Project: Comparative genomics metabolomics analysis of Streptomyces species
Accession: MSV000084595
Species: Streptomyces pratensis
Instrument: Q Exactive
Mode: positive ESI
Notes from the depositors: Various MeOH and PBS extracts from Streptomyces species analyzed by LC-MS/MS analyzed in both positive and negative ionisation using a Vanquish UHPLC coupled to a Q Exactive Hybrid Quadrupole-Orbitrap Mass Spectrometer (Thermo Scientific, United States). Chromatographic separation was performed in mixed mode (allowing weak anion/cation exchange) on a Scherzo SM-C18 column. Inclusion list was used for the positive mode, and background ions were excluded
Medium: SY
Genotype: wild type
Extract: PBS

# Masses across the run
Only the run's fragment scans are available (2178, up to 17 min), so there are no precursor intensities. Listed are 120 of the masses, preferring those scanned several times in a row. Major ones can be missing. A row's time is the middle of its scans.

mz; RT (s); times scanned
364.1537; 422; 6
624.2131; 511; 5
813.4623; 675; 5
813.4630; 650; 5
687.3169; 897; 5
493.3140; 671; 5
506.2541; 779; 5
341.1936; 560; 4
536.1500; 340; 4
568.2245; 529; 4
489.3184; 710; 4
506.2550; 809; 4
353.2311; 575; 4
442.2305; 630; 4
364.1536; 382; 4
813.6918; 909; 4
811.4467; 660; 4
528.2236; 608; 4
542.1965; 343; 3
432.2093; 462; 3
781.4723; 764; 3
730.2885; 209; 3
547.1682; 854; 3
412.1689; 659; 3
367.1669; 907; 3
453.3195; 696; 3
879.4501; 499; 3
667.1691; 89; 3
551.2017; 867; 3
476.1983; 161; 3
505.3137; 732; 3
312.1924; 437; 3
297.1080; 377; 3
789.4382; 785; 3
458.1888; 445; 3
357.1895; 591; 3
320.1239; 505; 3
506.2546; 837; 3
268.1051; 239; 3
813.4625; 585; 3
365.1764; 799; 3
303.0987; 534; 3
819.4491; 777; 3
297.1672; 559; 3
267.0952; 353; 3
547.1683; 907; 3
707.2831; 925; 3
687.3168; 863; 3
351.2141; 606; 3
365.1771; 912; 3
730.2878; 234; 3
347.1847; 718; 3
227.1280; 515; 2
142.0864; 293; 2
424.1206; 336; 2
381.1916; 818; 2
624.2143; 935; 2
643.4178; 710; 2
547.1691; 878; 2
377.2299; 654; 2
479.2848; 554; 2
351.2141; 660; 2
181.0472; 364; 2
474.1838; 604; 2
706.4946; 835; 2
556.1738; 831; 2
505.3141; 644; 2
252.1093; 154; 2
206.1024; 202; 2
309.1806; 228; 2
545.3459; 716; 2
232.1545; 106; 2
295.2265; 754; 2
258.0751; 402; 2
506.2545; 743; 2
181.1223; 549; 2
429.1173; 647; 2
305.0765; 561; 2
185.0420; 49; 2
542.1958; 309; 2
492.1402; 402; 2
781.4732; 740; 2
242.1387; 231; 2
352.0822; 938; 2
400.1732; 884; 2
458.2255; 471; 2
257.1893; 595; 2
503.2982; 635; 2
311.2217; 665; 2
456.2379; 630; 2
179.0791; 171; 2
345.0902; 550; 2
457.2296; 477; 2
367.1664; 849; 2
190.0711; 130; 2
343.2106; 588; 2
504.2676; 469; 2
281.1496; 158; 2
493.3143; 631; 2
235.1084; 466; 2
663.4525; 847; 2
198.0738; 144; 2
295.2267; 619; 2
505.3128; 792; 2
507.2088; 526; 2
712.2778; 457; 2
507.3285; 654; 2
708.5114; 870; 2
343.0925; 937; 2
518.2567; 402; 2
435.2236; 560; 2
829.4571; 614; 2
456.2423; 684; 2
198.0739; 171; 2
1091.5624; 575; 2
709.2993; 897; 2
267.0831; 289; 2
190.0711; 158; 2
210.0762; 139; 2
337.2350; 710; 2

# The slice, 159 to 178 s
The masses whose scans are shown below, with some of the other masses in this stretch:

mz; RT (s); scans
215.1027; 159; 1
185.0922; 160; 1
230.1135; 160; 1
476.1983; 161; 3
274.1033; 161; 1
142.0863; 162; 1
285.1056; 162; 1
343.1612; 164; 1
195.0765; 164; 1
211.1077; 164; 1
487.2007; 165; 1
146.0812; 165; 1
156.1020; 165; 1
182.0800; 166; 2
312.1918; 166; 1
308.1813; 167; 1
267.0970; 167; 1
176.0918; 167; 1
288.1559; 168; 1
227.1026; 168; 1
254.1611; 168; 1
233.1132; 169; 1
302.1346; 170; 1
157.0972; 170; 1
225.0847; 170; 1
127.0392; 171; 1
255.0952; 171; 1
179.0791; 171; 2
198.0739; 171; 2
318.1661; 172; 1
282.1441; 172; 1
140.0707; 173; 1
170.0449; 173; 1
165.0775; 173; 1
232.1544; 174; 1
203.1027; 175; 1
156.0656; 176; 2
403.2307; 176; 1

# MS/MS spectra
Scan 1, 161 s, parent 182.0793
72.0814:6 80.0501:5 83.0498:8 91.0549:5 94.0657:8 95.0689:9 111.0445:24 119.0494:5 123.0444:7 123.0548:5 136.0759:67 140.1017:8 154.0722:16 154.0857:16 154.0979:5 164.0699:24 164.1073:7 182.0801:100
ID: Ion formula probably C7H13NNaO3+. This spectrum alone may not be enough to confirm it.

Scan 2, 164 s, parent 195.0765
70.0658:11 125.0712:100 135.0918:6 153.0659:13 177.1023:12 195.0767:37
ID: The ion is C9H11N2O3+. Estimated probability 1.00.
Peak assignments:
  195.0767 precursor
  153.0659 C7H9N2O2+ loss of C2H2O
  125.0712 C6H9N2O+ loss of C3H2O2
  70.0658 C4H8N+

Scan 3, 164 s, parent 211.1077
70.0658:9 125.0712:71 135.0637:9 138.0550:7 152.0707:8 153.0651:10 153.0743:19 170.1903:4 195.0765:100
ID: The ion is C10H15N2O3+. Estimated probability 0.95.
Peak assignments:
  195.0765 C9H11N2O3+ loss of CH4
  152.0707 C8H10NO2+ loss of C2H5NO
  138.0550 C7H8NO2+ loss of C3H7NO
  125.0712 C6H9N2O+ loss of C4H6O2
  70.0658 C4H8N+

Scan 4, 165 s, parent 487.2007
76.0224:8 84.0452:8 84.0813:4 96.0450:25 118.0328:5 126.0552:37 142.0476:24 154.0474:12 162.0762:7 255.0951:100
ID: Ion formula probably C18H32N4NaO10+. This ion alone may not settle the call. Estimated probability 0.59.
Peak assignments:
  255.0951 C9H16N2NaO5+
  162.0762 C6H12NO4+
  154.0474 C5H9NNaO3+
  142.0476 C4H9NNaO3+
  126.0552 C6H8NO2+
  96.0450 C5H6NO+
  84.0813 C5H10N+
  84.0452 C4H6NO+

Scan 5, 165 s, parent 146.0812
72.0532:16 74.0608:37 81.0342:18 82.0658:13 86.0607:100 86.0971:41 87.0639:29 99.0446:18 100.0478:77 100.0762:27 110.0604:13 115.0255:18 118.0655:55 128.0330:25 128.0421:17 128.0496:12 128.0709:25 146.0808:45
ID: C6H12NO3+; most likely C6H11NO3 as [M+H]+. No structure assigned. Estimated probability 0.83.
Peak assignments:
  146.0808 precursor
  128.0709 C6H10NO2+ loss of H2O
  110.0604 C6H8NO+ loss of 2 H2O
  100.0762 C5H10NO+ loss of CH2O2
  99.0446 C5H7O2+ loss of CH5NO
  86.0607 C4H8NO+ loss of C2H4O2
  82.0658 C5H8N+ loss of CH2O2 + H2O
  81.0342 C5H5O+
  74.0608 C3H8NO+ loss of C3H4O2

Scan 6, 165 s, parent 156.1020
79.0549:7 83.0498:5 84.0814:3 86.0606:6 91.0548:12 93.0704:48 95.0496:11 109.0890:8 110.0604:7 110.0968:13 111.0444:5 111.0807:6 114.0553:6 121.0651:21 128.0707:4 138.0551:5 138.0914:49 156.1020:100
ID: The ion is C8H14NO2+. Estimated probability 0.99.
Peak assignments:
  156.1020 precursor
  138.0914 C8H12NO+ loss of H2O
  128.0707 C6H10NO2+ loss of C2H4
  121.0651 C8H9O+ loss of H2O + NH3
  114.0553 C5H8NO2+ loss of C3H6
  111.0807 C7H11O+ loss of CH3NO
  111.0444 C6H7O2+ loss of C2H7N
  110.0968 C7H12N+ loss of CH2O2
  110.0604 C6H8NO+ loss of C2H6O
  95.0496 C6H7O+ loss of C2H7NO
  93.0704 C7H9+ loss of CH5NO2
  91.0548 C7H7+
  86.0606 C4H8NO+ loss of C4H6O
  84.0814 C5H10N+ loss of C3H4O2
  83.0498 C5H7O+ loss of C3H7NO
  79.0549 C6H7+ loss of C2H7NO2

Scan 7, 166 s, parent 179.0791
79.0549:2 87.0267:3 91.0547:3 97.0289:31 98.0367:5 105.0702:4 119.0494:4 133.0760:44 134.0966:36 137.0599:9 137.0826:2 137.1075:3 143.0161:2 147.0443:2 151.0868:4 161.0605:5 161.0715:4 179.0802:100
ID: The ion is C7H12N2NaO2+. This ion alone may not settle the call.

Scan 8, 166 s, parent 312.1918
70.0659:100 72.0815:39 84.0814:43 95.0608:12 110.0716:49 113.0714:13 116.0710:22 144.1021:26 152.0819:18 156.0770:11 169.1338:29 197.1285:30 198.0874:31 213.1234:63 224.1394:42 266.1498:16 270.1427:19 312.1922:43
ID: [M+H]+ of C15H25N3O4; a weak lead is Val-pro-pro, CC(C)C(N)C(=O)N1CCCC1C(=O)N1CCCC1C(=O)O or something close to it. Estimated probability 0.52.
Peak assignments:
  312.1922 precursor
  266.1498 C13H20N3O3+ loss of C2H6O
  224.1394 C11H18N3O2+ loss of C4H8O2
  213.1234 C10H17N2O3+ loss of C5H9NO
  198.0874 C8H12N3O3+
  197.1285 C10H17N2O2+
  169.1338 C9H17N2O+
  156.0770 C6H10N3O2+
  152.0819 C7H10N3O+
  144.1021 C7H14NO2+
  116.0710 C5H10NO2+
  113.0714 C5H9N2O+
  110.0716 C5H8N3+
  95.0608 C5H7N2+
  84.0814 C5H10N+
  72.0815 C4H10N+
  70.0659 C4H8N+

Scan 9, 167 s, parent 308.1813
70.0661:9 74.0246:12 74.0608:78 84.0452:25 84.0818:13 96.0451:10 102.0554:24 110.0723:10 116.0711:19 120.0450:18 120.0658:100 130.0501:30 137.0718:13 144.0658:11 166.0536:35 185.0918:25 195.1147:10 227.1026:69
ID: By mass alone: 144.0658 C6H10NO3+, 130.0501 C5H8NO3+, 120.0658 C4H10NO3+, 116.0711 C5H10NO2+, 102.0554 C4H8NO2+, 96.0451 C5H6NO+, 74.0608 C3H8NO+. Formula candidates: C12H26N3O6+, score 0.33.

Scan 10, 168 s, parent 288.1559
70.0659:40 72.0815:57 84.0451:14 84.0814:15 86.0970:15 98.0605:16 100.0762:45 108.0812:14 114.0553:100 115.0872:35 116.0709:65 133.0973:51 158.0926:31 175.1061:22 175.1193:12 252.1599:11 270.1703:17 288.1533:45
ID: By mass alone: 158.0926 C6H12N3O2+, 133.0973 C5H13N2O2+, 116.0709 C5H10NO2+, 115.0872 C5H11N2O+, 114.0553 C5H8NO2+, 108.0812 C7H10N+, 100.0762 C5H10NO+, 98.0605 C5H8NO+, 86.0970 C5H12N+, 84.0814 C5H10N+, 84.0451 C4H6NO+, 72.0815 C4H10N+. Formula candidates: C12H22N3O5+, score 0.16.

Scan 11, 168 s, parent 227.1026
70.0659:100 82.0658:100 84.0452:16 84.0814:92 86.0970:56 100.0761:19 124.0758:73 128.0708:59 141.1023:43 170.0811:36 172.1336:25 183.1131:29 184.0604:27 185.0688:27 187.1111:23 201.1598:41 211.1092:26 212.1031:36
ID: The ion is C10H15N2O4+. Estimated probability 0.99.
Peak assignments:
  185.0688 C8H11NO4+•
  184.0604 C8H10NO4+ loss of C2H5N
  183.1131 C9H15N2O2+ loss of CO2
  170.0811 C8H12NO3+ loss of C2H3NO
  141.1023 C7H13N2O+ loss of C3H2O3
  128.0708 C6H10NO2+ loss of C4H5NO2
  124.0758 C7H10NO+
  100.0761 C5H10NO+
  86.0970 C5H12N+
  84.0814 C5H10N+
  84.0452 C4H6NO+
  82.0658 C5H8N+
  70.0659 C4H8N+

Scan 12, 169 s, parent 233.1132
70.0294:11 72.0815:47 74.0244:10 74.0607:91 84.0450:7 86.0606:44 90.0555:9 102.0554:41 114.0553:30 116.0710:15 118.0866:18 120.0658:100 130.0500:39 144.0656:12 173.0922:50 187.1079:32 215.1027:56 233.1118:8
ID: C9H17N2O5+; most likely C9H16N2O5 as [M+H]+. No structure assigned. Estimated probability 0.99.
Peak assignments:
  233.1118 precursor
  215.1027 C9H15N2O4+ loss of H2O
  187.1079 C8H15N2O3+ loss of CH2O2
  173.0922 C7H13N2O3+ loss of C2H4O2
  144.0656 C6H10NO3+ loss of C3H7NO2
  130.0500 C5H8NO3+
  120.0658 C4H10NO3+
  118.0866 C5H12NO2+
  116.0710 C5H10NO2+
  114.0553 C5H8NO2+
  102.0554 C4H8NO2+
  90.0555 C3H8NO2+
  86.0606 C4H8NO+
  84.0450 C4H6NO+
  74.0607 C3H8NO+
  74.0244 C2H4NO2+
  72.0815 C4H10N+
  70.0294 C3H4NO+

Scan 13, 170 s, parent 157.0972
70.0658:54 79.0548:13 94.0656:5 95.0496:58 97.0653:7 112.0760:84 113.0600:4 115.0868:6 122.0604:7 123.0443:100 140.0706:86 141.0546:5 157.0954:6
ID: C7H13N2O2+; most likely C7H12N2O2 as [M+H]+. No structure assigned. Estimated probability 0.84.
Peak assignments:
  140.0706 C7H10NO2+ loss of NH3
  122.0604 C7H8NO+ loss of H2O + NH3
  115.0868 C5H11N2O+ loss of C2H2O
  113.0600 C6H9O2+ loss of CH4N2
  112.0760 C6H10NO+ loss of CH3NO
  97.0653 C6H9O+ loss of CH4N2O
  95.0496 C6H7O+ loss of CH6N2O
  94.0656 C6H8N+ loss of CH5NO2
  79.0548 C6H7+ loss of CH6N2O2
  70.0658 C4H8N+ loss of C3H5NO2

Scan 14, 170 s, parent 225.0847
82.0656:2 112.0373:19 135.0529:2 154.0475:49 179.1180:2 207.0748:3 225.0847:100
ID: C8H14N2NaO4+; most likely C8H14N2O4 as [M+Na]+. No structure assigned. Estimated probability 0.96. Class: Carboxylic acids and derivatives.
Possible structures for C8H14N2O4 [M+Na]+ (probability):
  Hydroxyprolyl-Alanine, CC(NC(=O)C1CC(O)CN1)C(=O)O: 0.06
  2-[[(2S)-2-acetamidopropanoyl]amino]propanoic acid, CC(=O)NC(C)C(=O)NC(C)C(=O)O: 0.06
  not listed: 0.88
Peak assignments:
  225.0847 precursor
  207.0748 C8H12N2NaO3+ loss of H2O
  154.0475 C5H9NNaO3+ loss of C3H5NO
  135.0529 C5H8N2NaO+ loss of C3H6O3
  112.0373 C3H7NNaO2+
  82.0656 C5H8N+

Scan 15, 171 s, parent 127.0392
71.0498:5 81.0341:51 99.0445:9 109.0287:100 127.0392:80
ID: The ion is C6H7O3+. Estimated probability 1.00.
Peak assignments:
  127.0392 precursor
  109.0287 C6H5O2+ loss of H2O
  99.0445 C5H7O2+ loss of CO
  81.0341 C5H5O+ loss of CH2O2
  71.0498 C4H7O+ loss of C2O2

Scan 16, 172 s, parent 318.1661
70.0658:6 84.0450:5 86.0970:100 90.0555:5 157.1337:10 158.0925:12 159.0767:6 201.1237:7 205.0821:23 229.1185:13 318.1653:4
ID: [M+H]+ of C13H23N3O6; a weak lead is Ile-Asp-Ala, CCC(C)C(N)C(=O)NC(CC(=O)O)C(=O)NC(C)C(=O)O or something close to it. Estimated probability 0.52. Class: Polypeptides.
Possible structures for C13H23N3O6 [M+H]+ (probability):
  Ile-Asp-Ala, CCC(C)C(N)C(=O)NC(CC(=O)O)C(=O)NC(C)C(=O)O: 0.25
  Leu-Asp-Ala, CC(C)CC(N)C(=O)NC(CC(=O)O)C(=O)NC(C)C(=O)O: 0.09
  not listed: 0.66
Peak assignments:
  318.1653 precursor
  229.1185 C10H17N2O4+ loss of C3H7NO2
  205.0821 C7H13N2O5+
  201.1237 C9H17N2O3+
  159.0767 C6H11N2O3+
  158.0925 C6H12N3O2+
  157.1337 C8H17N2O+
  90.0555 C3H8NO2+
  86.0970 C5H12N+
  84.0450 C4H6NO+
  70.0658 C4H8N+

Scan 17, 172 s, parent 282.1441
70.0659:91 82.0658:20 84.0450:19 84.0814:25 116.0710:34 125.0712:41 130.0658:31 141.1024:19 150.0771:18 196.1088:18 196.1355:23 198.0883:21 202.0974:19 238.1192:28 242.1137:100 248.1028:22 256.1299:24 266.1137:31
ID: By mass alone: 141.1024 C7H13N2O+, 130.0658 C9H8N+, 125.0712 C6H9N2O+, 116.0710 C5H10NO2+, 84.0814 C5H10N+, 84.0450 C4H6NO+, 82.0658 C5H8N+.

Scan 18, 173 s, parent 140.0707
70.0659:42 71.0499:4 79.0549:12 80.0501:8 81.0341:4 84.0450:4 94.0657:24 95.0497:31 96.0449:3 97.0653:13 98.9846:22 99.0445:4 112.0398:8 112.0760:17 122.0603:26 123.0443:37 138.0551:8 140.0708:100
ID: Appears at about the same time as scan 13, and together they fit one molecule, C7H12N2O2, as [M+H]+ there and [M+H-NH3]+ here. So this ion is probably C7H10NO2+.
Possible structures for C7H11NO3 [M+H-H2O]+ (probability):
  4-amino-5-oxohept-6-enoic acid, C=CC(=O)C(N)CCC(=O)O: 0.13
  not listed: 0.87
Peak assignments:
  140.0708 precursor
  123.0443 C7H7O2+ loss of NH3
  122.0603 C7H8NO+ loss of H2O
  112.0760 C6H10NO+ loss of CO
  112.0398 C5H6NO2+ loss of C2H4
  99.0445 C5H7O2+ loss of C2H3N
  97.0653 C6H9O+ loss of HNCO
  96.0449 C5H6NO+ loss of C2H4O
  95.0497 C6H7O+ loss of CH3NO
  94.0657 C6H8N+ loss of CH2O2
  84.0450 C4H6NO+ loss of C3H4O
  81.0341 C5H5O+ loss of C2H5NO
  80.0501 C5H6N+ loss of C2H4O2
  79.0549 C6H7+ loss of CH3NO2
  71.0499 C4H7O+ loss of C3H3NO
  70.0659 C4H8N+ loss of C3H2O2

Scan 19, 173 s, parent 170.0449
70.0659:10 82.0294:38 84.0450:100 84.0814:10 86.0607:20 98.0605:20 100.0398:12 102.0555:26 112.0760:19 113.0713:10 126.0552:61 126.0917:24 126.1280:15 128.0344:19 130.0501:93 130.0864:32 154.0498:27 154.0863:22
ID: The ion is C7H8NO4+. Estimated probability 0.97.
Peak assignments:
  128.0344 C5H6NO3+ loss of C2H2O
  126.0552 C6H8NO2+ loss of CO2
  100.0398 C4H6NO2+ loss of C3H2O2
  98.0605 C5H8NO+ loss of C2O3
  86.0607 C4H8NO+ loss of C3O3
  84.0450 C4H6NO+ loss of C3H2O3
  82.0294 C4H4NO+ loss of C3H4O3
  70.0659 C4H8N+ loss of C3O4

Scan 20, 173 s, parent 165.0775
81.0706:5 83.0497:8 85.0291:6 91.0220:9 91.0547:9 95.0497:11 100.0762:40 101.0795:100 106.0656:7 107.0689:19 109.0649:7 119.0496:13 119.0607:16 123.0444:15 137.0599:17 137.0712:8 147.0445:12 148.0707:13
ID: By mass alone: 137.0712 C7H9N2O+, 123.0444 C7H7O2+, 119.0607 C7H7N2+, 109.0649 C7H9O+, 106.0656 C7H8N+, 100.0762 C5H10NO+, 95.0497 C6H7O+, 91.0547 C7H7+.

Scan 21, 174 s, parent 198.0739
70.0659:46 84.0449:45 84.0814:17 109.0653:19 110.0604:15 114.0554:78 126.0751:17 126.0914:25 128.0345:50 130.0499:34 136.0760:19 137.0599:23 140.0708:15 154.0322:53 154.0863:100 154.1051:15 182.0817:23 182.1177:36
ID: C7H13NNaO4+; most likely C7H13NO4 as [M+Na]+. No structure assigned. This scan alone may not settle the call. Estimated probability 0.78.
Peak assignments:
  140.0708 C7H10NO2+
  130.0499 C5H8NO3+ loss of C2H5NaO
  128.0345 C5H6NO3+
  114.0554 C5H8NO2+ loss of C2H5NaO2
  110.0604 C6H8NO+
  109.0653 C7H9O+
  84.0814 C5H10N+
  84.0449 C4H6NO+
  70.0659 C4H8N+

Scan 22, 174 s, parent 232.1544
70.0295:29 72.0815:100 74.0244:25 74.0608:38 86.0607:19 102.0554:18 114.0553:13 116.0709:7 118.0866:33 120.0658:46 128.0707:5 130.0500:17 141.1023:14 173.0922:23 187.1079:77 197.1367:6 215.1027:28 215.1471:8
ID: The ion is C11H22NO4+. Estimated probability 0.97.
Peak assignments:
  130.0500 C5H8NO3+
  128.0707 C6H10NO2+
  120.0658 C4H10NO3+
  118.0866 C5H12NO2+
  116.0709 C5H10NO2+
  114.0553 C5H8NO2+
  102.0554 C4H8NO2+
  86.0607 C4H8NO+
  74.0608 C3H8NO+
  74.0244 C2H4NO2+
  72.0815 C4H10N+
  70.0295 C3H4NO+

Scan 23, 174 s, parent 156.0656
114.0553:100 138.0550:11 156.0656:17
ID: The ion is C7H10NO3+. Estimated probability 0.99.
Peak assignments:
  156.0656 precursor
  138.0550 C7H8NO2+ loss of H2O
  114.0553 C5H8NO2+ loss of C2H2O

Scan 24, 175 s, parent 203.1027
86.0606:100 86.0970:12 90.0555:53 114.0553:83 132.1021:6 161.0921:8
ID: Elutes with scan 14, and together they fit one molecule, C8H14N2O4, as [M+Na]+ there and [M+H]+ here. [M+H]+ of C8H14N2O4; a weak lead is 2-[[(2S)-2-acetamidopropanoyl]amino]propanoic acid, CC(=O)NC(C)C(=O)NC(C)C(=O)O or something close to it. Estimated probability 0.51.
Peak assignments:
  161.0921 C6H13N2O3+ loss of C2H2O
  132.1021 C6H14NO2+ loss of C2HNO2
  114.0553 C5H8NO2+ loss of C3H7NO2
  90.0555 C3H8NO2+
  86.0970 C5H12N+
  86.0606 C4H8NO+

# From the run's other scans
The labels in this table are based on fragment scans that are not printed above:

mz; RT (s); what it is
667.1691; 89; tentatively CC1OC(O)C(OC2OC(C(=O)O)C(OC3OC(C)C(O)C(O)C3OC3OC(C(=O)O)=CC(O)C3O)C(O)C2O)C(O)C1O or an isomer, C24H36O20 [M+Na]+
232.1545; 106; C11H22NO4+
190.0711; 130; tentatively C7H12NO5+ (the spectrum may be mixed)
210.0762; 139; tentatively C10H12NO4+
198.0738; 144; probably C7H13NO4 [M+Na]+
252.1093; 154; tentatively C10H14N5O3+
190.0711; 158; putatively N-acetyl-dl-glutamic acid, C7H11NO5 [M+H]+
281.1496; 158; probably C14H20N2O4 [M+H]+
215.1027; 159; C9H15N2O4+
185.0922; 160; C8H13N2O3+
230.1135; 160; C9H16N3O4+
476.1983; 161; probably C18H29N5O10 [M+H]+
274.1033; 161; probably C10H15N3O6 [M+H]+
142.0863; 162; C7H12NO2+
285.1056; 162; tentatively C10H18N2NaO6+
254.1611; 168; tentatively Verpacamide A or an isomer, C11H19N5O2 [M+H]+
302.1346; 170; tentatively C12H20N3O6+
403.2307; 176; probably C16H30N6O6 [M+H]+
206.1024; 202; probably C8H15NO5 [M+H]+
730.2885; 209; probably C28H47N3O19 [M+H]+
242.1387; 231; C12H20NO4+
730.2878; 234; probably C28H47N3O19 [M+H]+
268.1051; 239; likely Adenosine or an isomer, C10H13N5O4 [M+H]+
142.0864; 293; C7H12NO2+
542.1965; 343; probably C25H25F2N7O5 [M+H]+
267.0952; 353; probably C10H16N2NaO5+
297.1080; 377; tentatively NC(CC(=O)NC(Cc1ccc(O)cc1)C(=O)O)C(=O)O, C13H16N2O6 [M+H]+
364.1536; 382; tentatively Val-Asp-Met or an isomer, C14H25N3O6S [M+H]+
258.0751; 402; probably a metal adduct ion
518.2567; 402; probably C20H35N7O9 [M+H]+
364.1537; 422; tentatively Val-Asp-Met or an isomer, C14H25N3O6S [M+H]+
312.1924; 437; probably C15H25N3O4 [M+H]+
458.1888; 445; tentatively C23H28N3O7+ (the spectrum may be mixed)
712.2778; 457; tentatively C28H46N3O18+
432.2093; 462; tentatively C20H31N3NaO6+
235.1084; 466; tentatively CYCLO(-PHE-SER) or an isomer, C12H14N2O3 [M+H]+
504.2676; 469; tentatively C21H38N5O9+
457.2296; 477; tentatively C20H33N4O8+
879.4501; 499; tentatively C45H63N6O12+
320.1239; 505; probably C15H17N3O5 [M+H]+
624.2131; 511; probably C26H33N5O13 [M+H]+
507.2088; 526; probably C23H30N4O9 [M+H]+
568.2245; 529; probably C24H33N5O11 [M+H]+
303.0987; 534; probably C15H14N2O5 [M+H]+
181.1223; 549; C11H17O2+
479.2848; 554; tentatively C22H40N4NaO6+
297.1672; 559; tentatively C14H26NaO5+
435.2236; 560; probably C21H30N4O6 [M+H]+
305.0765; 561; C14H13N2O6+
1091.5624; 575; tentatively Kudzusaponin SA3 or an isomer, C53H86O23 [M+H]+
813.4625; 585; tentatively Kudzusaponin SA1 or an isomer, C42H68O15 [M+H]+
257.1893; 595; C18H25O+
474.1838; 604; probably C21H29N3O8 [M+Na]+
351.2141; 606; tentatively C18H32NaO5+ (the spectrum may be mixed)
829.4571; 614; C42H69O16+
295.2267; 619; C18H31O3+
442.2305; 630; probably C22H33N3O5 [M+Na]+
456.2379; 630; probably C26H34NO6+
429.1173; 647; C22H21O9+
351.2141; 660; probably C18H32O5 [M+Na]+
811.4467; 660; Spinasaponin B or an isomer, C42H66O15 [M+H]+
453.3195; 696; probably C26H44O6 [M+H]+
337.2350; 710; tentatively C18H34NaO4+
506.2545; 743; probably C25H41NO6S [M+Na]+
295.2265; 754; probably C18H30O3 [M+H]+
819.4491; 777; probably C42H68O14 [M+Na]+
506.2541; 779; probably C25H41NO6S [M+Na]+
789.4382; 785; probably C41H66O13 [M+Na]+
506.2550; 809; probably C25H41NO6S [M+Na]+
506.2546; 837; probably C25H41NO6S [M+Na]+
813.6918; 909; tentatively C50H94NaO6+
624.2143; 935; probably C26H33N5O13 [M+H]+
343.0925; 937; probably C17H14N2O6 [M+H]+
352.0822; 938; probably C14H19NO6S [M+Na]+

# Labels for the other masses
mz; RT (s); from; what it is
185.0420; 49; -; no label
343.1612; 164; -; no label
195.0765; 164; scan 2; C9H11N2O3+
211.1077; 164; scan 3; C10H15N2O3+
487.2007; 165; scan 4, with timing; probably [2M+Na]+ of the molecule that gives 233.1132 (C9H16N2O5)
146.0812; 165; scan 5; probably C6H11NO3 [M+H]+
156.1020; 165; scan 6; C8H14NO2+
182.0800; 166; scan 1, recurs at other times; tentatively C7H13NNaO3+ (perhaps background, or a peak's tail)
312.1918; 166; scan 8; tentatively Val-pro-pro or an isomer, C15H25N3O4 [M+H]+
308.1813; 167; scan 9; no label
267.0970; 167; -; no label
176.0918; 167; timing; probably [M+H]+ of the molecule that gives 198.0739 (C7H13NO4)
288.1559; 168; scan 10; no label
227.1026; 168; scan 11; C10H15N2O4+
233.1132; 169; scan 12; probably C9H16N2O5 [M+H]+
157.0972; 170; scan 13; probably C7H12N2O2 [M+H]+
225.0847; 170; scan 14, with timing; probably [M+Na]+ of the molecule that gives 203.1027 (C8H14N2O4)
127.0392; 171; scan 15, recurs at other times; C6H7O3+ (perhaps background, or a peak's tail)
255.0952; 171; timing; probably [M+Na]+ of the molecule that gives 233.1132 (C9H16N2O5)
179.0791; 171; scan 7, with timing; probably [M+Na]+ of the molecule that gives 157.0972 (C7H12N2O2)
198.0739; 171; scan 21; probably C7H13NO4 [M+Na]+
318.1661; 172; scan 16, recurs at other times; tentatively Ile-Asp-Ala or an isomer, C13H23N3O6 [M+H]+ (perhaps background, or a peak's tail)
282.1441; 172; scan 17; no label
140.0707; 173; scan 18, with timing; probably [M+H-NH3]+ of the molecule that gives 157.0972 (C7H12N2O2)
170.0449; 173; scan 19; C7H8NO4+
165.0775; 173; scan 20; no label
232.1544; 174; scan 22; C11H22NO4+
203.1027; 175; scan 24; tentatively 2-[[(2S)-2-acetamidopropanoyl]amino]propanoic acid or an isomer, C8H14N2O4 [M+H]+
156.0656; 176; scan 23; C7H10NO3+
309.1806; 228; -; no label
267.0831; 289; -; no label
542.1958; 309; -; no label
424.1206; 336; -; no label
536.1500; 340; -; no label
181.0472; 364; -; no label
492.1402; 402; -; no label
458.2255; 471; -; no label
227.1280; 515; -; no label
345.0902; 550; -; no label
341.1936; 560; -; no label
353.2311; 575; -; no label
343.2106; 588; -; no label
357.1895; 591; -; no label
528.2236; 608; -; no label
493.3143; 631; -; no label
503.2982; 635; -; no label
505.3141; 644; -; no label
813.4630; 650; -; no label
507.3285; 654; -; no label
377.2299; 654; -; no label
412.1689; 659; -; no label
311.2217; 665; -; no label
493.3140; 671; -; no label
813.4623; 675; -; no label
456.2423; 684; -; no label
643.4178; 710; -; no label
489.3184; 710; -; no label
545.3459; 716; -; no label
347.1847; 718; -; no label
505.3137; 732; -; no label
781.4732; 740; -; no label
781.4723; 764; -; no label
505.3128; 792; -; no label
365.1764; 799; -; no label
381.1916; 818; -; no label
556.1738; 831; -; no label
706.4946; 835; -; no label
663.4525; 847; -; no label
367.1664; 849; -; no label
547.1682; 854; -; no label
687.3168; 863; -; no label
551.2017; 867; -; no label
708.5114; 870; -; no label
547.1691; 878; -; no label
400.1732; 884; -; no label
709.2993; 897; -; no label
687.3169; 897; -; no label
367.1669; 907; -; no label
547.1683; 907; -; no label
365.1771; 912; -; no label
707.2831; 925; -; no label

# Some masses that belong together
- At 169 s, 3 masses probably come from one molecule, C9H16N2O5: 233.1132 [M+H]+, 255.0952 [M+Na]+ and 487.2007 [2M+Na]+.
- At 170 s, 3 masses probably come from one molecule, C7H12N2O2: 157.0972 [M+H]+, 179.0791 [M+Na]+ and 140.0707 [M+H-NH3]+.
- At 171 s, 2 masses probably come from one molecule, C7H13NO4: 198.0739 [M+Na]+ and 176.0918 [M+H]+.
- At 175 s, 2 masses probably come from one molecule, tentatively 2-[[(2S)-2-acetamidopropanoyl]amino]propanoic acid or an isomer (C8H14N2O4): 203.1027 [M+H]+ and 225.0847 [M+Na]+.